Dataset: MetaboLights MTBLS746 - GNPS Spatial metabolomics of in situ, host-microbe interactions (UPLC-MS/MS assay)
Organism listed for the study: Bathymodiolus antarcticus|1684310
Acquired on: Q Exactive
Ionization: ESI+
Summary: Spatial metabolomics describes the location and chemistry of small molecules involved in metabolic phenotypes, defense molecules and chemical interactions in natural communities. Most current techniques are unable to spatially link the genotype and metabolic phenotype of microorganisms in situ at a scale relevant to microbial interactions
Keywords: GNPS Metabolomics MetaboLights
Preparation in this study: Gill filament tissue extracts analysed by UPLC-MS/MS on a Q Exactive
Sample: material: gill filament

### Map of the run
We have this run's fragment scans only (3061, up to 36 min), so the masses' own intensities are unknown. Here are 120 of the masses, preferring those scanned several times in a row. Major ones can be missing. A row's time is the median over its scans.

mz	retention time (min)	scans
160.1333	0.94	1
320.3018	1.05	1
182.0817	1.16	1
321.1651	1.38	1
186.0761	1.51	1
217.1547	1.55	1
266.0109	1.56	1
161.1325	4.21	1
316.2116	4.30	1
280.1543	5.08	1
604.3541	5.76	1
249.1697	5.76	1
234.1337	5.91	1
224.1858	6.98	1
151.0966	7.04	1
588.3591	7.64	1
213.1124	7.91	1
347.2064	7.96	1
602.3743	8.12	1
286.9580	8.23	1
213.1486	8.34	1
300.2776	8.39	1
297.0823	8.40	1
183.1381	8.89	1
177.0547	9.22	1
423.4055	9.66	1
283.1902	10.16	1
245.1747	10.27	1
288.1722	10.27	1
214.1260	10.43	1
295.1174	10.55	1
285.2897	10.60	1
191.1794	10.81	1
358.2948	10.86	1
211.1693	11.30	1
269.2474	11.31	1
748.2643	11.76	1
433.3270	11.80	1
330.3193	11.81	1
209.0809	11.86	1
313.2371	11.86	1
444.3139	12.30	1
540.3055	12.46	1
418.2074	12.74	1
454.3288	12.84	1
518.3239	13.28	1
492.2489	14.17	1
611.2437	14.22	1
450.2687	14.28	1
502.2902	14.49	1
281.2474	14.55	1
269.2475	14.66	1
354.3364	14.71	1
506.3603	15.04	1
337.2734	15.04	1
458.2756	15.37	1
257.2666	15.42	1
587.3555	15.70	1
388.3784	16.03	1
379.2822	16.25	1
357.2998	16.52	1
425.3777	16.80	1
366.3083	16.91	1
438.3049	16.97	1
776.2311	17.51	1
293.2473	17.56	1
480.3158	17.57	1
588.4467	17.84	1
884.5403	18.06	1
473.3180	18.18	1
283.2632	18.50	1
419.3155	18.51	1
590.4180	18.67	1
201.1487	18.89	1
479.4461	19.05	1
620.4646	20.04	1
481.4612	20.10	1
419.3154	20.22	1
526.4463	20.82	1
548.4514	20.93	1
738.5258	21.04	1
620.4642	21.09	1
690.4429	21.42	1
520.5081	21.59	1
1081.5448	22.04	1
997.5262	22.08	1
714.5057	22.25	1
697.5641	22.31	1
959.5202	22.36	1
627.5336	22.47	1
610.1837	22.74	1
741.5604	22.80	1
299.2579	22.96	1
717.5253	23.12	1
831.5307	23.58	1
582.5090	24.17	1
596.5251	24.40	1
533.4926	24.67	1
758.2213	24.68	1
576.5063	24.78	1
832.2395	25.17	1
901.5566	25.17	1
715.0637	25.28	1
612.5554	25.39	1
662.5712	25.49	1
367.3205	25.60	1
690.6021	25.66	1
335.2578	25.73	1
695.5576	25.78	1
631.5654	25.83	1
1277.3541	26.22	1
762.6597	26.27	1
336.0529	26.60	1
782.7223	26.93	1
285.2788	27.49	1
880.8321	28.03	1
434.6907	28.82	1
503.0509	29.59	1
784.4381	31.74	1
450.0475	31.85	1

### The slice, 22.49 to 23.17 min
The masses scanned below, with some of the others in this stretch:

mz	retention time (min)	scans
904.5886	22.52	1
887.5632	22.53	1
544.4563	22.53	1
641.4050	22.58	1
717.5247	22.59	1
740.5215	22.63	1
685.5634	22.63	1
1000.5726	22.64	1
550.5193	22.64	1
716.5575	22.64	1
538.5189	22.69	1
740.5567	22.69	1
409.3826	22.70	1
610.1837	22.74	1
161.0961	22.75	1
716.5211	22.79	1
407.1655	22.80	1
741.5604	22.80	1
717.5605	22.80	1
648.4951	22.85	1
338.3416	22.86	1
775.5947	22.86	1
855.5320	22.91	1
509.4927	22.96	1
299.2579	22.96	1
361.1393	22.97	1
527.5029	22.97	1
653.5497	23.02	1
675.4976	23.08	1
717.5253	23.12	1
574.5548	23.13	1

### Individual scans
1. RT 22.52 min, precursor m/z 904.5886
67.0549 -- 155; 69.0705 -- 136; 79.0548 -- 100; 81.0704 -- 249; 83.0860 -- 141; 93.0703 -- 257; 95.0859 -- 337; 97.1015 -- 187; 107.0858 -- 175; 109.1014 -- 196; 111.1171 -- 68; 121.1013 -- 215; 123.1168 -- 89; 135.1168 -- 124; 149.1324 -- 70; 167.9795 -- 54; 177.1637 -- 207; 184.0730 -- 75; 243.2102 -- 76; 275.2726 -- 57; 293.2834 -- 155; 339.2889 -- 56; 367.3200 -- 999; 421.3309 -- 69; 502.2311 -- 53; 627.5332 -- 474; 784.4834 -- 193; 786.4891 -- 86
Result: PI 38:4, C47H83O13P, [M+NH4]+; phosphatidylinositol by its class-specific fragments.
Fragment ions:
- m/z 67.0549 C5H7+
- m/z 69.0705 C5H9+
- m/z 79.0548 C6H7+
- m/z 81.0704 C6H9+
- m/z 83.0860 C6H11+
- m/z 93.0703 C7H9+
- m/z 95.0859 C7H11+
- m/z 97.1015 C7H13+
- m/z 107.0858 C8H11+
- m/z 109.1014 C8H13+
- m/z 111.1171 C8H15+
- m/z 121.1013 C9H13+
- m/z 123.1168 C9H15+
- m/z 135.1168 C10H15+
- m/z 149.1324 C11H17+
- m/z 177.1637 C13H21+
- m/z 421.3309 C26H45O4+

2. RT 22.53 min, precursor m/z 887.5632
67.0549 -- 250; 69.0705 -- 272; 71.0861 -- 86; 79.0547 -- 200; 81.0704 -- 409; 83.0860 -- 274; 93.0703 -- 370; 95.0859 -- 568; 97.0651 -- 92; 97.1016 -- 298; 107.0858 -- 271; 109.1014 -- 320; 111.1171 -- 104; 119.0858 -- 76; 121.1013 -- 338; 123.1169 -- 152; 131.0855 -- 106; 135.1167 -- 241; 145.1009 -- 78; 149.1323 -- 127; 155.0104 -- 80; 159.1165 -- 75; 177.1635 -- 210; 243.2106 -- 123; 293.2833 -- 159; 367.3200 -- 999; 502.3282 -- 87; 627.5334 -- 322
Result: Appears at about the same time as scan 1, and together they fit one molecule, C47H83O13P, as [M+NH4]+ there and [M+H]+ here. So this ion is probably C47H84O13P+.
Fragment ions:
- m/z 67.0549 C5H7+
- m/z 69.0705 C5H9+
- m/z 71.0861 C5H11+
- m/z 79.0547 C6H7+
- m/z 81.0704 C6H9+
- m/z 83.0860 C6H11+
- m/z 93.0703 C7H9+
- m/z 95.0859 C7H11+
- m/z 97.0651 C6H9O+
- m/z 97.1016 C7H13+
- m/z 107.0858 C8H11+
- m/z 109.1014 C8H13+
- m/z 111.1171 C8H15+
- m/z 119.0858 C9H11+
- m/z 121.1013 C9H13+
- m/z 123.1169 C9H15+
- m/z 131.0855 C10H11+
- m/z 135.1167 C10H15+
- m/z 145.1009 C11H13+
- m/z 149.1323 C11H17+
- m/z 155.0104 C3H8O5P+
- m/z 159.1165 C12H15+
- m/z 177.1635 C13H21+
- m/z 243.2106 C18H27+

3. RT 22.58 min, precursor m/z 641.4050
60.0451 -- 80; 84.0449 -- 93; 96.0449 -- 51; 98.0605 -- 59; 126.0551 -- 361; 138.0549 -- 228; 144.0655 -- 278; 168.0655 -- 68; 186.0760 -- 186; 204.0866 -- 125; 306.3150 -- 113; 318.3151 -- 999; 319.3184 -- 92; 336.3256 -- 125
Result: By mass alone: 144.0655 C6H10NO3+, 126.0551 C6H8NO2+, 98.0605 C5H8NO+, 96.0449 C5H6NO+, 84.0449 C4H6NO+, 60.0451 C2H6NO+. Formula: undetermined. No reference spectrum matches.

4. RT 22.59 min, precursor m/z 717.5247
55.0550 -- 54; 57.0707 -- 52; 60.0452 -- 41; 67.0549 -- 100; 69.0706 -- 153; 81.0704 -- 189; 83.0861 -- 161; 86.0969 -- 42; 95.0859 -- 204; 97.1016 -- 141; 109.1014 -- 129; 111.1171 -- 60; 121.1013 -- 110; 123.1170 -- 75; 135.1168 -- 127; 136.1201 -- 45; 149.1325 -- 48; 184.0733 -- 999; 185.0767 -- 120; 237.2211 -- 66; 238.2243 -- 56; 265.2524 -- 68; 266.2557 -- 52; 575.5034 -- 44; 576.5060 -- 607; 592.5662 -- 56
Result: Neutral losses: C2H8NO4P to 576.5060. By mass alone: 135.1168 C10H15+, 123.1170 C9H15+, 121.1013 C9H13+, 111.1171 C8H15+, 109.1014 C8H13+, 97.1016 C7H13+, 95.0859 C7H11+, 83.0861 C6H11+, 81.0704 C6H9+, 69.0706 C5H9+, 67.0549 C5H7+. Formula: undetermined. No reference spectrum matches.

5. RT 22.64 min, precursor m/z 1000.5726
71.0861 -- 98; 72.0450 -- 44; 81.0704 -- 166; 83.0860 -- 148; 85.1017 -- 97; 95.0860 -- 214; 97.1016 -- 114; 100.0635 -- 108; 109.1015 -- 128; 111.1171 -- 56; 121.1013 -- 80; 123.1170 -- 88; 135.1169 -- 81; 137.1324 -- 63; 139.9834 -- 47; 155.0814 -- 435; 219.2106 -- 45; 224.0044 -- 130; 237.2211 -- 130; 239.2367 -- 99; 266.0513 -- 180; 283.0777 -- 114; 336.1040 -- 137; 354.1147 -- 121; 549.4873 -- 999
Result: By mass alone: 137.1324 C10H17+, 135.1169 C10H15+, 123.1170 C9H15+, 121.1013 C9H13+, 111.1171 C8H15+, 109.1015 C8H13+, 97.1016 C7H13+, 95.0860 C7H11+, 85.1017 C6H13+, 83.0860 C6H11+, 81.0704 C6H9+, 71.0861 C5H11+. Formula: undetermined. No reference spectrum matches.

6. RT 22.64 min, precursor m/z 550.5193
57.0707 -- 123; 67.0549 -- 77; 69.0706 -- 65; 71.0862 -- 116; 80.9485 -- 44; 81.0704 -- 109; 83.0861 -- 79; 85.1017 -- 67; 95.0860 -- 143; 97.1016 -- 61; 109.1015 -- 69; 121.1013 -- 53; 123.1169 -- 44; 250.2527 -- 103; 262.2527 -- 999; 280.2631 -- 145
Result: Ion formula C35H68NO3+; adduct and structure open.

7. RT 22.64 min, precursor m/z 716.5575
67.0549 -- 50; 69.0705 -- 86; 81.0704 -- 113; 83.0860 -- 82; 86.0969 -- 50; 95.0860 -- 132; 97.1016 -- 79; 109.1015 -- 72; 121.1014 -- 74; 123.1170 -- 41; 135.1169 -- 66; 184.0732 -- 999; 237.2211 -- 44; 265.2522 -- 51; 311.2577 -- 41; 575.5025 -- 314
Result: Level 3: PC O-32:2 | C40H78NO7P | [M+H]+. Only the total of carbons and double bonds is known.
Fragment ions:
- m/z 67.0549 C5H7+
- m/z 69.0705 C5H9+
- m/z 81.0704 C6H9+
- m/z 83.0860 C6H11+
- m/z 86.0969 C5H12N+
- m/z 95.0860 C7H11+
- m/z 97.1016 C7H13+
- m/z 109.1015 C8H13+
- m/z 121.1014 C9H13+
- m/z 123.1170 C9H15+
- m/z 135.1169 C10H15+
- m/z 184.0732 C5H15NO4P+
- m/z 237.2211 C16H29O+

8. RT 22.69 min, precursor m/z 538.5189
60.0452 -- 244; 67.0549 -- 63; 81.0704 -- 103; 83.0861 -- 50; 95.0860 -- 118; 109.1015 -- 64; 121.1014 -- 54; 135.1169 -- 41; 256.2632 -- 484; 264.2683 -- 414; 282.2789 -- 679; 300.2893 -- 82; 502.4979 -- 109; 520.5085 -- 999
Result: ceramide; Cer 18:1;O2/16:0; C34H67NO3; [M+H]+.
Fragment ions:
- m/z 60.0452 C2H6NO+
- m/z 67.0549 C5H7+
- m/z 81.0704 C6H9+
- m/z 83.0861 C6H11+
- m/z 95.0860 C7H11+
- m/z 109.1015 C8H13+
- m/z 121.1014 C9H13+
- m/z 135.1169 C10H15+
- m/z 502.4979 C34H64NO+ (2 H2O lost)
- m/z 520.5085 C34H66NO2+ (H2O lost)

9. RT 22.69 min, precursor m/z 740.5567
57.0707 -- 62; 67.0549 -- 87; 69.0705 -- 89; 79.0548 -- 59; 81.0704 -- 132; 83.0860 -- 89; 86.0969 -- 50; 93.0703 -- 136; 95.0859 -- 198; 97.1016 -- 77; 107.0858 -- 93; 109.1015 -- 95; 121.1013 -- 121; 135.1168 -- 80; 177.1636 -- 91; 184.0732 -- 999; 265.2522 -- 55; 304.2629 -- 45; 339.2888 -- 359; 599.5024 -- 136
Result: Level 3: PC O-34:4 | C42H78NO7P | [M+H]+.
Fragment ions:
- m/z 57.0707 C4H9+
- m/z 67.0549 C5H7+
- m/z 69.0705 C5H9+
- m/z 79.0548 C6H7+
- m/z 81.0704 C6H9+
- m/z 83.0860 C6H11+
- m/z 86.0969 C5H12N+
- m/z 93.0703 C7H9+
- m/z 95.0859 C7H11+
- m/z 97.1016 C7H13+
- m/z 107.0858 C8H11+
- m/z 109.1015 C8H13+
- m/z 121.1013 C9H13+
- m/z 135.1168 C10H15+
- m/z 177.1636 C13H21+
- m/z 184.0732 C5H15NO4P+

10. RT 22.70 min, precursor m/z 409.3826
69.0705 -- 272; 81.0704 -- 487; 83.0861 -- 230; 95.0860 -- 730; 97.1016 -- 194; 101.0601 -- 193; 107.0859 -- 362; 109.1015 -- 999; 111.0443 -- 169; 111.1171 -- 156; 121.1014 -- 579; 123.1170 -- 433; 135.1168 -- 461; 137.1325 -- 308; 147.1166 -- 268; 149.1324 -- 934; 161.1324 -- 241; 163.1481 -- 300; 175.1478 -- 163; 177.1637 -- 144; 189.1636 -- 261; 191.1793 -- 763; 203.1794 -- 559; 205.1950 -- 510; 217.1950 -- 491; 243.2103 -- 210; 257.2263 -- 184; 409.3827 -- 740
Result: Ion formula C30H49+; adduct and structure open. (p = 1.00).
Fragment ions:
- m/z 69.0705 C5H9+
- m/z 81.0704 C6H9+
- m/z 83.0861 C6H11+
- m/z 95.0860 C7H11+
- m/z 97.1016 C7H13+
- m/z 107.0859 C8H11+
- m/z 109.1015 C8H13+
- m/z 111.1171 C8H15+
- m/z 121.1014 C9H13+
- m/z 123.1170 C9H15+
- m/z 135.1168 C10H15+
- m/z 137.1325 C10H17+
- m/z 147.1166 C11H15+
- m/z 149.1324 C11H17+
- m/z 161.1324 C12H17+
- m/z 163.1481 C12H19+
- m/z 175.1478 C13H19+
- m/z 177.1637 C13H21+
- m/z 189.1636 C14H21+
- m/z 191.1793 C14H23+
- m/z 203.1794 C15H23+
- m/z 205.1950 C15H25+
- m/z 217.1950 C16H25+
- m/z 257.2263 C19H29+
- m/z 409.3827 C30H49+ precursor

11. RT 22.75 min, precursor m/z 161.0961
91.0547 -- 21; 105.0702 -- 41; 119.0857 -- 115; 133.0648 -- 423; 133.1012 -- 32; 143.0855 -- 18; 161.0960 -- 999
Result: Ion formula C11H13O+; adduct and structure open. (p = 1.00).
Fragment ions:
- m/z 91.0547 C7H7+ (C4H6O lost)
- m/z 105.0702 C8H9+ (C3H4O lost)
- m/z 119.0857 C9H11+ (C2H2O lost)
- m/z 133.0648 C9H9O+ (C2H4 lost)
- m/z 133.1012 C10H13+ (CO lost)
- m/z 143.0855 C11H11+ (H2O lost)
- m/z 161.0960 C11H13O+ precursor

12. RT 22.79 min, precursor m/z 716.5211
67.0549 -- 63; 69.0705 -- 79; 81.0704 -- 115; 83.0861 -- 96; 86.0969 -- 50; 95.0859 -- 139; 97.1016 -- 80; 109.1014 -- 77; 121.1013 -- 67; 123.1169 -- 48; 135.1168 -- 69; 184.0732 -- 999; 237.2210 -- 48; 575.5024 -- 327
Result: Ion formula C39H75NO8P+; adduct and structure open. (p = 1.00). Likely class: Glycerophospholipids.
Fragment ions:
- m/z 67.0549 C5H7+
- m/z 69.0705 C5H9+
- m/z 81.0704 C6H9+
- m/z 83.0861 C6H11+
- m/z 86.0969 C5H12N+
- m/z 95.0859 C7H11+
- m/z 97.1016 C7H13+
- m/z 109.1014 C8H13+
- m/z 121.1013 C9H13+
- m/z 123.1169 C9H15+
- m/z 135.1168 C10H15+
- m/z 184.0732 C5H15NO4P+

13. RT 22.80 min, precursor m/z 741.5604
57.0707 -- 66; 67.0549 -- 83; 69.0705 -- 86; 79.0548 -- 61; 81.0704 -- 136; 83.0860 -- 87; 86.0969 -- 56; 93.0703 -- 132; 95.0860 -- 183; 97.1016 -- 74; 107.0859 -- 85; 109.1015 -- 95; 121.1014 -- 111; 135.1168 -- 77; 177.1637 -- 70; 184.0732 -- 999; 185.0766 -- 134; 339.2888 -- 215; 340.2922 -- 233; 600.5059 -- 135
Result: By mass alone: 135.1168 C10H15+, 121.1014 C9H13+, 109.1015 C8H13+, 107.0859 C8H11+, 97.1016 C7H13+, 95.0860 C7H11+, 93.0703 C7H9+, 86.0969 C5H12N+, 83.0860 C6H11+, 81.0704 C6H9+, 79.0548 C6H7+, 69.0705 C5H9+, 67.0549 C5H7+, 57.0707 C4H9+. Formula: undetermined. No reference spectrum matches.

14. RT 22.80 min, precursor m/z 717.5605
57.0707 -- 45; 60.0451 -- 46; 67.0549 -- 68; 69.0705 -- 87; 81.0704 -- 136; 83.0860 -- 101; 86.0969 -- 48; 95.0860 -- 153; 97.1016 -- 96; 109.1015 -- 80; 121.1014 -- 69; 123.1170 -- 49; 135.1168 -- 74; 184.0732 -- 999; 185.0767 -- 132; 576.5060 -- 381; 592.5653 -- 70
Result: By mass alone: 135.1168 C10H15+, 121.1014 C9H13+, 109.1015 C8H13+, 97.1016 C7H13+, 95.0860 C7H11+, 83.0860 C6H11+, 81.0704 C6H9+, 69.0705 C5H9+, 67.0549 C5H7+. Formula: undetermined. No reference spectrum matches.

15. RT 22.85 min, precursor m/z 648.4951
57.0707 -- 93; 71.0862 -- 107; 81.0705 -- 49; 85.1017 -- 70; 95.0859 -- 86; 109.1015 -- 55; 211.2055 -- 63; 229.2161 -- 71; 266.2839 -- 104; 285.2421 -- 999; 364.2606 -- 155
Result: Ion formula C35H71NO7P+; adduct and structure open.

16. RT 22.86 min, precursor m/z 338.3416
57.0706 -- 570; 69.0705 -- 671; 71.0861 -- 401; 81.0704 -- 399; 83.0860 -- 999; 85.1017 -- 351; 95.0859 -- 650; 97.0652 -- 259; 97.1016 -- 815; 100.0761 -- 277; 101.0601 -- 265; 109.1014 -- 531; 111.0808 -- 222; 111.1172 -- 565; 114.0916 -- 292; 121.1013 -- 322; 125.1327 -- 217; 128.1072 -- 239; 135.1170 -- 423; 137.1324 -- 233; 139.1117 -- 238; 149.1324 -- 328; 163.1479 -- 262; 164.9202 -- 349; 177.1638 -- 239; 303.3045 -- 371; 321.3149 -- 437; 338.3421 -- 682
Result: Likely formula C22H43NO ([M+H]+, ion C22H44NO+). (p = 0.94). Likely class: Fatty Acyls.
Fragment ions:
- m/z 57.0706 C4H9+
- m/z 69.0705 C5H9+
- m/z 71.0861 C5H11+
- m/z 81.0704 C6H9+
- m/z 83.0860 C6H11+
- m/z 85.1017 C6H13+
- m/z 95.0859 C7H11+
- m/z 97.0652 C6H9O+
- m/z 97.1016 C7H13+
- m/z 100.0761 C5H10NO+
- m/z 109.1014 C8H13+
- m/z 111.0808 C7H11O+
- m/z 111.1172 C8H15+
- m/z 114.0916 C6H12NO+
- m/z 121.1013 C9H13+
- m/z 125.1327 C9H17+
- m/z 128.1072 C7H14NO+
- m/z 135.1170 C10H15+
- m/z 137.1324 C10H17+
- m/z 139.1117 C9H15O+
- m/z 149.1324 C11H17+
- m/z 163.1479 C12H19+
- m/z 177.1638 C13H21+
- m/z 303.3045 C22H39+ (H2O + NH3 lost)
- m/z 338.3421 C22H44NO+ precursor

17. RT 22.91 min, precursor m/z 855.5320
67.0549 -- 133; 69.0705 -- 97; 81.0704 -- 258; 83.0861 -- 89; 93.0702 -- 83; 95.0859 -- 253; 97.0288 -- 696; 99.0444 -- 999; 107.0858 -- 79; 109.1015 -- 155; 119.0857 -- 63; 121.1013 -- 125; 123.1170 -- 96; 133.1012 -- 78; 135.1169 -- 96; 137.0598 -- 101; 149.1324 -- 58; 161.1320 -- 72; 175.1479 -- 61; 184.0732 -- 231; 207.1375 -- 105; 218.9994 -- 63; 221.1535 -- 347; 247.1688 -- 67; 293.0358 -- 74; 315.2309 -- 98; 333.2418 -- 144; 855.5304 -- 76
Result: By mass alone: 149.1324 C11H17+, 135.1169 C10H15+, 133.1012 C10H13+, 123.1170 C9H15+, 121.1013 C9H13+, 119.0857 C9H11+, 109.1015 C8H13+, 107.0858 C8H11+, 99.0444 C5H7O2+, 97.0288 C5H5O2+, 95.0859 C7H11+, 93.0702 C7H9+, 83.0861 C6H11+, 81.0704 C6H9+, 69.0705 C5H9+, 67.0549 C5H7+. Formula: undetermined. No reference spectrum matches.

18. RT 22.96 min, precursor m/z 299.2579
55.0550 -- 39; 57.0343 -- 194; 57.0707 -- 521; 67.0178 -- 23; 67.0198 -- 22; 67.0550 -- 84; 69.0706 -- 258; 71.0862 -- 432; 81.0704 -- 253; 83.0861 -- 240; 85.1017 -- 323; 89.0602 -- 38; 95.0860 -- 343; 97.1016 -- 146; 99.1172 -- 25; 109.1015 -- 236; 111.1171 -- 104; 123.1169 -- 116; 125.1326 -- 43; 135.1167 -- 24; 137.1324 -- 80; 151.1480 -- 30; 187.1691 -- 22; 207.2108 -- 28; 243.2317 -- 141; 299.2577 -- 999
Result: Probably MG 15:0, C18H36O4, as [M+H-H2O]+. (p = 0.81).
Fragment ions:
- m/z 55.0550 C4H7+
- m/z 57.0343 C3H5O+
- m/z 57.0707 C4H9+
- m/z 67.0178 C4H3O+
- m/z 67.0550 C5H7+
- m/z 69.0706 C5H9+
- m/z 71.0862 C5H11+
- m/z 81.0704 C6H9+
- m/z 83.0861 C6H11+
- m/z 85.1017 C6H13+
- m/z 95.0860 C7H11+
- m/z 97.1016 C7H13+
- m/z 99.1172 C7H15+
- m/z 109.1015 C8H13+
- m/z 111.1171 C8H15+
- m/z 123.1169 C9H15+
- m/z 125.1326 C9H17+
- m/z 135.1167 C10H15+
- m/z 137.1324 C10H17+
- m/z 151.1480 C11H19+
- m/z 187.1691 C11H23O2+
- m/z 207.2108 C15H27+ (C3H8O3 lost)
- m/z 243.2317 C15H31O2+ (C3H4O lost)
- m/z 299.2577 C18H35O3+ precursor

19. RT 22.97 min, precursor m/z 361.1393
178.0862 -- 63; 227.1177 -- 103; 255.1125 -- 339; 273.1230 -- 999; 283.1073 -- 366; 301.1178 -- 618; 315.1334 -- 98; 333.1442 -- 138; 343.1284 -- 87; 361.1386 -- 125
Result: Likely formula C18H20N2O6 ([M+H]+, ion C18H21N2O6+).

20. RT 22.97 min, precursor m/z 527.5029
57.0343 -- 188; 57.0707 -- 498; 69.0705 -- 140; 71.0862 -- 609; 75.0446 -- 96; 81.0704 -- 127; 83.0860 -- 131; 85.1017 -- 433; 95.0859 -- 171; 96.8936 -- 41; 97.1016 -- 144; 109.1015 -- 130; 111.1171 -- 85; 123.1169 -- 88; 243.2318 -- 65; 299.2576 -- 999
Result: Ion formula C33H67O4+; adduct and structure open. (p = 1.00).
Fragment ions:
- m/z 57.0343 C3H5O+
- m/z 57.0707 C4H9+
- m/z 69.0705 C5H9+
- m/z 71.0862 C5H11+
- m/z 75.0446 C3H7O2+
- m/z 81.0704 C6H9+
- m/z 83.0860 C6H11+
- m/z 85.1017 C6H13+
- m/z 95.0859 C7H11+
- m/z 97.1016 C7H13+
- m/z 109.1015 C8H13+
- m/z 111.1171 C8H15+
- m/z 123.1169 C9H15+
- m/z 243.2318 C15H31O2+

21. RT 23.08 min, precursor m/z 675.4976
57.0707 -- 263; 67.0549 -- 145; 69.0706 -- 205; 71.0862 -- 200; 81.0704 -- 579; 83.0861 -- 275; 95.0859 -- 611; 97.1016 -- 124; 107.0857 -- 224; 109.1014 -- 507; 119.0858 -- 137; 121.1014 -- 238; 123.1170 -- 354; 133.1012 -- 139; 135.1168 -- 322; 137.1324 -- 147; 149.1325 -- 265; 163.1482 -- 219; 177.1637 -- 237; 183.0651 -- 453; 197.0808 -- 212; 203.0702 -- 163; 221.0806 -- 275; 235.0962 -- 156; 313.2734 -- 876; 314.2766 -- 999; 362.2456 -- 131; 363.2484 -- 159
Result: By mass alone: 163.1482 C12H19+, 149.1325 C11H17+, 137.1324 C10H17+, 135.1168 C10H15+, 133.1012 C10H13+, 123.1170 C9H15+, 121.1014 C9H13+, 119.0858 C9H11+, 109.1014 C8H13+, 107.0857 C8H11+, 97.1016 C7H13+, 95.0859 C7H11+, 83.0861 C6H11+, 81.0704 C6H9+, 71.0862 C5H11+, 69.0706 C5H9+, 67.0549 C5H7+. Formula: undetermined. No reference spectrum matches.

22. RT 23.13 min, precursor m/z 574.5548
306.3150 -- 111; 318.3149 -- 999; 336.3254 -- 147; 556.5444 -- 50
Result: Ion formula C38H72NO2+; adduct and structure open.

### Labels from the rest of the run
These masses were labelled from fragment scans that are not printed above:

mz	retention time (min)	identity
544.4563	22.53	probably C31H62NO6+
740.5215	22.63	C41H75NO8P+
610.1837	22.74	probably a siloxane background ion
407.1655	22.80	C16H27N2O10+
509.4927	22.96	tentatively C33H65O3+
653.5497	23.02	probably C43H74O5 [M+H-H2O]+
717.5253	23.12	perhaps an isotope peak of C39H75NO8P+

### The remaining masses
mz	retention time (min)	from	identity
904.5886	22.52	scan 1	PI 38:4, C47H83O13P [M+NH4]+
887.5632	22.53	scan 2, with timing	probably [M+H]+ of the molecule that gives 904.5886 (PI 38:4)
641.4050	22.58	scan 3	no label
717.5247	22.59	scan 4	no label
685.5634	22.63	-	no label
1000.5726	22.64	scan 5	no label
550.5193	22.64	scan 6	probably C35H68NO3+
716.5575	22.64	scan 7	PC O-32:2, C40H78NO7P [M+H]+
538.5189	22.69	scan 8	Cer 18:1;O2/16:0, C34H67NO3 [M+H]+
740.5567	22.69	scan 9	PC O-34:4, C42H78NO7P [M+H]+
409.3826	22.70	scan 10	C30H49+
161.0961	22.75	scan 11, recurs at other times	C11H13O+ (perhaps background, or a peak's tail)
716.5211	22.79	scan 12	C39H75NO8P+
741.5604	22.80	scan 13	no label
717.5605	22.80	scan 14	no label
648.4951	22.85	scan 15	probably C35H71NO7P+
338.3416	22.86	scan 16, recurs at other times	probably C22H43NO [M+H]+ (perhaps background, or a peak's tail)
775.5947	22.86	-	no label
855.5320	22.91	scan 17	no label
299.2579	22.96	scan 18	likely MG 15:0, C18H36O4 [M+H-H2O]+
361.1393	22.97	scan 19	probably C18H20N2O6 [M+H]+
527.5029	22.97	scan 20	C33H67O4+
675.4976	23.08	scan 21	no label
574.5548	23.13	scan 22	probably C38H72NO2+

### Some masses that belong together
- At 22.52 min, 2 masses probably come from one molecule, PI 38:4 (C47H83O13P): 904.5886 [M+NH4]+ and 887.5632 [M+H]+.